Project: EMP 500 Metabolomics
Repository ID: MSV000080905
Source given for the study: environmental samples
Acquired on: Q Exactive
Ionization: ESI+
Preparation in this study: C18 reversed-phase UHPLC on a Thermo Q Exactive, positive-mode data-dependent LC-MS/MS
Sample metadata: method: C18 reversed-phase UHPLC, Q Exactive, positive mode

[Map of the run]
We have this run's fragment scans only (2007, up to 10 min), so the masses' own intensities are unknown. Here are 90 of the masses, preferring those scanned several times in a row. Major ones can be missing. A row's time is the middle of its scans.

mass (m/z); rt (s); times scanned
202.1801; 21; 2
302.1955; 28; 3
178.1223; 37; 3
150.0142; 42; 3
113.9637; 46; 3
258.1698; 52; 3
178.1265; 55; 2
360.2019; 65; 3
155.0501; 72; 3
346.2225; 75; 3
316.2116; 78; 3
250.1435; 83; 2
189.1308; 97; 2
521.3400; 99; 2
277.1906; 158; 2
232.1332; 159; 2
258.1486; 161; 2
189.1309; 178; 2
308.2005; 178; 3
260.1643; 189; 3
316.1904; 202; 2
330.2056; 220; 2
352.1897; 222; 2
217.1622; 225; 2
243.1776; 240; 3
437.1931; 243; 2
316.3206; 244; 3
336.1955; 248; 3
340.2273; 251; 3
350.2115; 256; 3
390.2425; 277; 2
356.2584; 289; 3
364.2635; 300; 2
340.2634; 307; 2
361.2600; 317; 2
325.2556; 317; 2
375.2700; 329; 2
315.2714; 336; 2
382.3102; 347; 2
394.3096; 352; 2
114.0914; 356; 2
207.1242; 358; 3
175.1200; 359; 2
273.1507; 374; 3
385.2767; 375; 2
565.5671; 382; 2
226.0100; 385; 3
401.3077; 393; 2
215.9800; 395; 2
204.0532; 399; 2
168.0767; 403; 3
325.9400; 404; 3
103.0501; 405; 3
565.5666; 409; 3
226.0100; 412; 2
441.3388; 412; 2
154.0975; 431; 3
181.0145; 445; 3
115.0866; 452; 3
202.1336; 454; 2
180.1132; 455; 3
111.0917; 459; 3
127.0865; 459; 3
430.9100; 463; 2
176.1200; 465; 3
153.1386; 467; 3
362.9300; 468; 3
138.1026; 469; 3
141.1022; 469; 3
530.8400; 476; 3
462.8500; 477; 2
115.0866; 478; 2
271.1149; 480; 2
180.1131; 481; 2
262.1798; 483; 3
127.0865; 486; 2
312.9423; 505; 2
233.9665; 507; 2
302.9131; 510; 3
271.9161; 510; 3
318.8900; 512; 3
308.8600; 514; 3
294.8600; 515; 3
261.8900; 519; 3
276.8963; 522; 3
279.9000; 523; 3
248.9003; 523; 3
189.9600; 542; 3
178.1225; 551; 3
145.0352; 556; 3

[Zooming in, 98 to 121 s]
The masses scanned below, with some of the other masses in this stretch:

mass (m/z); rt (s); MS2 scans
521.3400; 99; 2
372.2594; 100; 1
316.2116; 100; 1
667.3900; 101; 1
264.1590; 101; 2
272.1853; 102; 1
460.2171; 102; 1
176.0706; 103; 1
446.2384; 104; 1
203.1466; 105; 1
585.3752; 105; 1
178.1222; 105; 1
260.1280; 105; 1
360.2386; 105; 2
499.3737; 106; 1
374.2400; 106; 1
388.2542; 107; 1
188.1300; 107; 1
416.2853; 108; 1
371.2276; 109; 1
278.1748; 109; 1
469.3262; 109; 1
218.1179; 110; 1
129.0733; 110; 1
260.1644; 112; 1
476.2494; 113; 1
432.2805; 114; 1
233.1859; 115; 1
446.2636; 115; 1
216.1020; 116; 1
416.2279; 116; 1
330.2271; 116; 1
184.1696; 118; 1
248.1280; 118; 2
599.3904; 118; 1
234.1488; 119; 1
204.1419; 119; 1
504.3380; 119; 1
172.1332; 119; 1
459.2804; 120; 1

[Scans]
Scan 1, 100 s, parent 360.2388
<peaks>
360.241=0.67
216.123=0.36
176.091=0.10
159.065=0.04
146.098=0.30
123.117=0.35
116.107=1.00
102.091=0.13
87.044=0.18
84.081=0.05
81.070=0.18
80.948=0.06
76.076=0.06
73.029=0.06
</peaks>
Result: Candidate ion formulas, none certain: C18H34NO6+, score 0.57. Assuming C18H34NO6+: fragment formulas: 216.123 C10H18NO4+, 176.091 C7H14NO4+, 159.065 C7H11O4+, 123.117 C9H15+, 116.107 C6H14NO+, 102.091 C5H12NO+, 87.044 C4H7O2+, 84.081 C5H10N+, 81.070 C6H9+, 76.076 C3H10NO+, 73.029 C3H5O2+. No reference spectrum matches.

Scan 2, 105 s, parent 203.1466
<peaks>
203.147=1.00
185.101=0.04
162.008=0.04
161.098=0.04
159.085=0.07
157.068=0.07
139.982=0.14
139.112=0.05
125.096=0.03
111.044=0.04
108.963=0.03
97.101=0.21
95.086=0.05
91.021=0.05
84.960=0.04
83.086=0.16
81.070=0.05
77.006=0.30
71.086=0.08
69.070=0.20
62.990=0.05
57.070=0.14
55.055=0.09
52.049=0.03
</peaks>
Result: Ion C11H23OS+, likely [M+H]+ of C11H22OS; structure open. Confidence 0.74.
Assigned peaks: 203.147 = C11H23OS+ precursor; 159.085 = C8H15OS+ loss of C3H8; 139.112 = C9H15O+; 125.096 = C8H13O+; 97.101 = C7H13+; 95.086 = C7H11+; 91.021 = C3H7OS+; 83.086 = C6H11+; 81.070 = C6H9+; 77.006 = C2H5OS+; 71.086 = C5H11+; 69.070 = C5H9+; 62.990 = CH3OS+; 57.070 = C4H9+; 55.055 = C4H7+
Possible structures for C11H22OS [M+H]+ (probability): CCCCCCCCCCC=S=O (in silico): 0.14; not listed: 0.86

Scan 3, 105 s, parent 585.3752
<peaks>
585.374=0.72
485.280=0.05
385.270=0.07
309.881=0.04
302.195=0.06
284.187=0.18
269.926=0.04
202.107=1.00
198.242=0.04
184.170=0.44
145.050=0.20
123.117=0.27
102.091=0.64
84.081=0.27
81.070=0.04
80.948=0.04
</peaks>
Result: Ion formula probably C30H53N2O9+. Confidence 0.69.
Assigned peaks: 585.374 = C30H53N2O9+ precursor; 385.270 = C20H37N2O5+; 302.195 = C15H28NO5+; 284.187 = C15H26NO4+; 202.107 = C9H16NO4+; 184.170 = C11H22NO+; 145.050 = C6H9O4+; 123.117 = C9H15+; 102.091 = C5H12NO+; 84.081 = C5H10N+; 81.070 = C6H9+
Possible structures for C30H52N2O9 [M+H]+ (probability): CC1(C)CC(OC(=O)CCC(=O)OC2CC(C)(C)N(CCOC(=O)CCC(=O)O)C(C)(C)C2)CC(C)(C)N1CCO (in silico): 0.10; not listed: 0.90

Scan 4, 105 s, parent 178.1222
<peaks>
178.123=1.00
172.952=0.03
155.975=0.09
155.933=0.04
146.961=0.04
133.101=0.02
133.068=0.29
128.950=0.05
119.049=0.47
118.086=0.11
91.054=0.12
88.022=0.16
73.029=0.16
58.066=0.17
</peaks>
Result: Ion formula C11H16NO+; adduct and structure open.

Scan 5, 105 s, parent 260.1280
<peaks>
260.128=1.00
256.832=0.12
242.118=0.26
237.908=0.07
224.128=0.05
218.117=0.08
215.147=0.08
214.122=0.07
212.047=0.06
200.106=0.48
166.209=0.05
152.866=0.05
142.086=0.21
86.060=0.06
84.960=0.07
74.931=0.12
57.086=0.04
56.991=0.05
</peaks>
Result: Ion formula C15H18NO3+; adduct and structure open. Confidence 0.98.
Assigned peaks: 260.128 = C15H18NO3+ precursor; 242.118 = C15H16NO2+ loss of H2O; 218.117 = C13H16NO2+ loss of C2H2O; 214.122 = C14H16NO+ loss of CH2O2; 200.106 = C13H14NO+ loss of C2H4O2; 142.086 = C7H12NO2+; 86.060 = C4H8NO+

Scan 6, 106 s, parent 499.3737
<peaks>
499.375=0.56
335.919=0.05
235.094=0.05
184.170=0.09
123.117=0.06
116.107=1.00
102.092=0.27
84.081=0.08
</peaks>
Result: Ion C27H51N2O6+, likely [M+H]+ of C27H50N2O6; structure open. Confidence 0.95.
Assigned peaks: 499.375 = C27H51N2O6+ precursor; 235.094 = C8H15N2O6+; 184.170 = C11H22NO+; 123.117 = C9H15+; 116.107 = C6H14NO+; 102.092 = C5H12NO+; 84.081 = C5H10N+

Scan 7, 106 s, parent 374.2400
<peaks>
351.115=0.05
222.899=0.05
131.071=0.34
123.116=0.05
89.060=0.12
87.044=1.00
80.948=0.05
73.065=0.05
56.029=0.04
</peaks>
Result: Ion formula probably C15H36NO9+. Confidence 0.66.
Assigned peaks: 131.071 = C6H11O3+; 89.060 = C4H9O2+; 87.044 = C4H7O2+; 73.065 = C4H9O+
Possible structures for C15H32O9 [M+NH4]+ (probability): COC(O)COCCOCCOCCOCCOCCOCCO: 0.41; not listed: 0.59

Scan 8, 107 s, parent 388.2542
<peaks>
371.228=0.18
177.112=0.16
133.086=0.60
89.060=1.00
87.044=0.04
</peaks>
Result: [M+NH4]+ of C16H34O9: Octaethylene glycol, OCCOCCOCCOCCOCCOCCOCCOCCO. Confidence 0.90. Class: Organooxygen compounds.
Assigned peaks: 371.228 = C16H35O9+ loss of NH3; 177.112 = C8H17O4+ from *CCOCCOCCOCCO; 133.086 = C6H13O3+ from *CCOCCOCCO; 89.060 = C4H9O2+ from *CCOCCO
Possible structures for C16H34O9 [M+NH4]+ (probability): Octaethylene glycol, OCCOCCOCCOCCOCCOCCOCCOCCO: 0.90; not listed: 0.10

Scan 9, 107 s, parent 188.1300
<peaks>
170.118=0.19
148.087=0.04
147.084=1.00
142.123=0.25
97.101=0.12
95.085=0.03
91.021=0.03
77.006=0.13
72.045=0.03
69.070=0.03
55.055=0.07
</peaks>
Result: Small ions: 170.118 C9H16NO2+, 142.123 C8H16NO+, 97.101 C7H13+, 55.055 C4H7+. No confident formula. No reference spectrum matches.

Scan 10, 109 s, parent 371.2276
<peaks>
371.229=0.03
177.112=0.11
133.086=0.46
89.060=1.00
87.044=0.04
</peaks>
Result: Appears at about the same time as scan 8, and together they fit one molecule, C16H34O9, as [M+NH4]+ there and [M+H]+ here. [M+H]+ of C16H34O9, probably Octaethylene glycol, OCCOCCOCCOCCOCCOCCOCCOCCO. Confidence 0.74. Class: Organooxygen compounds.
Assigned peaks: 371.229 = C16H35O9+ precursor; 177.112 = C8H17O4+ from *CCOCCOCCOCCO; 133.086 = C6H13O3+ from *CCOCCOCCO; 89.060 = C4H9O2+ from *CCOCCO
Possible structures for C16H34O9 [M+H]+ (probability): Octaethylene glycol, OCCOCCOCCOCCOCCOCCOCCOCCO: 0.74; not listed: 0.26

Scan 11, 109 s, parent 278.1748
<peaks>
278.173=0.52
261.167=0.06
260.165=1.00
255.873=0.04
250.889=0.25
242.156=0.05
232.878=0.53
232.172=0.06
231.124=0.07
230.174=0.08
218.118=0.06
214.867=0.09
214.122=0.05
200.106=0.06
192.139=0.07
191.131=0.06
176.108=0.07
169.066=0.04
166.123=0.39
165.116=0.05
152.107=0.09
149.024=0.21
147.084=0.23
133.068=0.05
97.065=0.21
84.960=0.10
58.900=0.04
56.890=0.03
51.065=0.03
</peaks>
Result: Neutral losses: H2O to 260.165. Small ions: 166.123 C10H16NO+, 152.107 C9H14NO+, 97.065 C6H9O+. No confident formula. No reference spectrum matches.

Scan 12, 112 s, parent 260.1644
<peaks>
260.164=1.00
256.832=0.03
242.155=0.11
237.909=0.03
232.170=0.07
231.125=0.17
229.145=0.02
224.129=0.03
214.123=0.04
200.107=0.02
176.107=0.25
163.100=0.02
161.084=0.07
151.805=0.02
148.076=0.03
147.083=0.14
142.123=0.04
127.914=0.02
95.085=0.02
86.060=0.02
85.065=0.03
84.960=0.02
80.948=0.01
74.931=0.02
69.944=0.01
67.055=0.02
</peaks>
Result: Ion formula C16H22NO2+; adduct and structure open. Confidence 0.97.
Assigned peaks: 260.164 = C16H22NO2+ precursor; 242.155 = C16H20NO+ loss of H2O; 232.170 = C15H22NO+ loss of CO; 231.125 = C14H17NO2+•; 214.123 = C14H16NO+ loss of C2H6O; 200.107 = C13H14NO+ loss of C3H8O; 176.107 = C11H14NO+ loss of C5H8O; 161.084 = C10H11NO+•; 148.076 = C9H10NO+; 142.123 = C8H16NO+; 95.085 = C7H11+; 86.060 = C4H8NO+; 85.065 = C5H9O+; 67.055 = C5H7+

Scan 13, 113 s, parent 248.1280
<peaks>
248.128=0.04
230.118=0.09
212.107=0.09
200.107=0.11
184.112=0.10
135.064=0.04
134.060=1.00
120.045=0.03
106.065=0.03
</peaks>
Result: Ion C14H18NO3+, likely [M+H]+ of C14H17NO3; structure open. Confidence 0.93.
Assigned peaks: 248.128 = C14H18NO3+ precursor; 230.118 = C14H16NO2+ loss of H2O; 212.107 = C14H14NO+ loss of 2 H2O; 200.107 = C13H14NO+ loss of CH4O2; 184.112 = C13H14N+ loss of CH2O2 + H2O; 134.060 = C8H8NO+

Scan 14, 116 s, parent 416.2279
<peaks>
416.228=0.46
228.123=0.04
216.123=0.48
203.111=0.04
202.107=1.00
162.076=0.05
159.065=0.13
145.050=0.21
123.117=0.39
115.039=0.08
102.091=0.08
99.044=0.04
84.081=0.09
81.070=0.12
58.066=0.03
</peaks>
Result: Ion C20H34NO8+, likely [M+H]+ of C20H33NO8; structure open. Confidence 0.95.
Assigned peaks: 416.228 = C20H34NO8+ precursor; 228.123 = C11H18NO4+; 216.123 = C10H18NO4+; 202.107 = C9H16NO4+; 162.076 = C6H12NO4+; 159.065 = C7H11O4+; 145.050 = C6H9O4+; 123.117 = C9H15+; 115.039 = C5H7O3+; 102.091 = C5H12NO+; 99.044 = C5H7O2+; 84.081 = C5H10N+; 81.070 = C6H9+

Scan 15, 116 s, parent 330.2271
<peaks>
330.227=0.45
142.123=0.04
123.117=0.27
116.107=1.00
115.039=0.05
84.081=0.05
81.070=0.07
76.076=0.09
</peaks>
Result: Ion C17H32NO5+, likely [M+H]+ of C17H31NO5; structure open. Confidence 0.97. Class: Fatty Acyls.
Assigned peaks: 330.227 = C17H32NO5+ precursor; 123.117 = C9H15+; 116.107 = C6H14NO+; 115.039 = C5H7O3+; 84.081 = C5H10N+; 81.070 = C6H9+; 76.076 = C3H10NO+
Possible structures for C17H31NO5 [M+H]+ (probability): COCCN1C(C)(C)CC(OC(=O)CCCC(=O)O)CC1(C)C (in silico): 0.09; COCCN1C(C)(C)CC(OC(=O)CCC(=O)OC)CC1(C)C (in silico): 0.06; not listed: 0.85

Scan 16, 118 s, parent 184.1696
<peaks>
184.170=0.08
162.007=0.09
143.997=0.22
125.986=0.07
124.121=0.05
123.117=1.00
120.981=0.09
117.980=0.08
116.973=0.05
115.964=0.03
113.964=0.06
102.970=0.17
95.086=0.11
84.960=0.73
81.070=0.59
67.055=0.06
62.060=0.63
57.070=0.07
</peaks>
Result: Ion formula C11H22NO+; adduct and structure open. Confidence 0.99.
Assigned peaks: 184.170 = C11H22NO+ precursor; 123.117 = C9H15+ loss of C2H7NO; 95.086 = C7H11+ loss of C4H11NO; 81.070 = C6H9+; 67.055 = C5H7+; 62.060 = C2H8NO+; 57.070 = C4H9+

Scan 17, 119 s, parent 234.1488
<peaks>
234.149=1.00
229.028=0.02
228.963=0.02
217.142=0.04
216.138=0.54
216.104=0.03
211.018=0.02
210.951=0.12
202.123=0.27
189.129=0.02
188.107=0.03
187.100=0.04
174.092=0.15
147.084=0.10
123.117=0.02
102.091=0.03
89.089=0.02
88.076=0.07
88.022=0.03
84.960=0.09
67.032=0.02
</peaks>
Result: Ion formula C14H20NO2+; adduct and structure open. Confidence 0.99.
Assigned peaks: 234.149 = C14H20NO2+ precursor; 216.138 = C14H18NO+ loss of H2O; 202.123 = C13H16NO+ loss of CH4O; 188.107 = C12H14NO+ loss of C2H6O; 174.092 = C11H12NO+ loss of C3H8O; 102.091 = C5H12NO+; 88.076 = C4H10NO+

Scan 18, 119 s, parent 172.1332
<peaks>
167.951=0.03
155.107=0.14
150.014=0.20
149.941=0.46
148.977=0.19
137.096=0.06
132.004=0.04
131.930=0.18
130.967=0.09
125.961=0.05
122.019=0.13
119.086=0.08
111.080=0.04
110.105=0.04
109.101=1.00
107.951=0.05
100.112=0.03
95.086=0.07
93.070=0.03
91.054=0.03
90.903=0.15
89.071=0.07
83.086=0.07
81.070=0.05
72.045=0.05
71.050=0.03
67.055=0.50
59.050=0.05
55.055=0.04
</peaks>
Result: Ion C9H18NO2+, likely [M+NH4]+ of C9H14O2; structure open. Confidence 0.93.
Assigned peaks: 155.107 = C9H15O2+ loss of NH3; 137.096 = C9H13O+ loss of H2O + NH3; 119.086 = C9H11+ loss of 2 H2O + NH3; 111.080 = C7H11O+ loss of C2H7NO; 109.101 = C8H13+ loss of CH5NO2; 95.086 = C7H11+ loss of C2H7NO2; 83.086 = C6H11+ loss of C3H7NO2; 81.070 = C6H9+ loss of C3H9NO2; 67.055 = C5H7+; 59.050 = C3H7O+

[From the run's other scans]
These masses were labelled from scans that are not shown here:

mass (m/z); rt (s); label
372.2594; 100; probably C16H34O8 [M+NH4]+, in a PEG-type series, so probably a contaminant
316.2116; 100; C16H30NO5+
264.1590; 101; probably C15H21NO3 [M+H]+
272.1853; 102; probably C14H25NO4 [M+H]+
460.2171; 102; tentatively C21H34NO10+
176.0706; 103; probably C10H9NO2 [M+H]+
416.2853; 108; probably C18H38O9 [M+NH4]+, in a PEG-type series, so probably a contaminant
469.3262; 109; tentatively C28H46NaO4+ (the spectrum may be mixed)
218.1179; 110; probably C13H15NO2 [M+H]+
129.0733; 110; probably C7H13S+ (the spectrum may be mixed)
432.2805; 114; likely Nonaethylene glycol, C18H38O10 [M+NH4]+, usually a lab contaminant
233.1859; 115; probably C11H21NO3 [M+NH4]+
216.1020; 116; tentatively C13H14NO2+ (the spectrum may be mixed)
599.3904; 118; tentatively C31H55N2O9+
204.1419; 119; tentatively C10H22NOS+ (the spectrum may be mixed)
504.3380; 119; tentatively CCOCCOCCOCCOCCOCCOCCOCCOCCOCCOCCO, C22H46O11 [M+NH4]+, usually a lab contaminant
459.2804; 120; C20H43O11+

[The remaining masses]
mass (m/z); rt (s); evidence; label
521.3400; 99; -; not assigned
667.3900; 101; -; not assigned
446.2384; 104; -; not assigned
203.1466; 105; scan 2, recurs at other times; probably C11H22OS [M+H]+ (perhaps background, or a peak's tail)
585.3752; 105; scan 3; tentatively C30H53N2O9+
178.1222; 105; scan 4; probably C11H16NO+
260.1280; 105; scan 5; C15H18NO3+
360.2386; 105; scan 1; not assigned
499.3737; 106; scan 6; probably C27H50N2O6 [M+H]+
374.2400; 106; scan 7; tentatively C15H36NO9+
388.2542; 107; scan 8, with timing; probably [M+NH4]+ of the molecule that gives 371.2276 (likely Octaethylene glycol), usually a lab contaminant
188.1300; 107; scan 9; not assigned
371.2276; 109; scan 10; likely Octaethylene glycol, C16H34O9 [M+H]+, usually a lab contaminant
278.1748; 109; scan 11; not assigned
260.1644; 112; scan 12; C16H22NO2+
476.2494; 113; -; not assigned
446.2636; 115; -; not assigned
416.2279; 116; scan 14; probably C20H33NO8 [M+H]+
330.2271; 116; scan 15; probably C17H31NO5 [M+H]+
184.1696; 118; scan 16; C11H22NO+
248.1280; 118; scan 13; probably C14H17NO3 [M+H]+
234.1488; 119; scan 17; C14H20NO2+
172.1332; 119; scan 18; probably C9H14O2 [M+NH4]+

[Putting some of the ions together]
- At 109 s, 2 masses probably come from one molecule, likely Octaethylene glycol (C16H34O9), usually a lab contaminant: 371.2276 [M+H]+ and 388.2542 [M+NH4]+.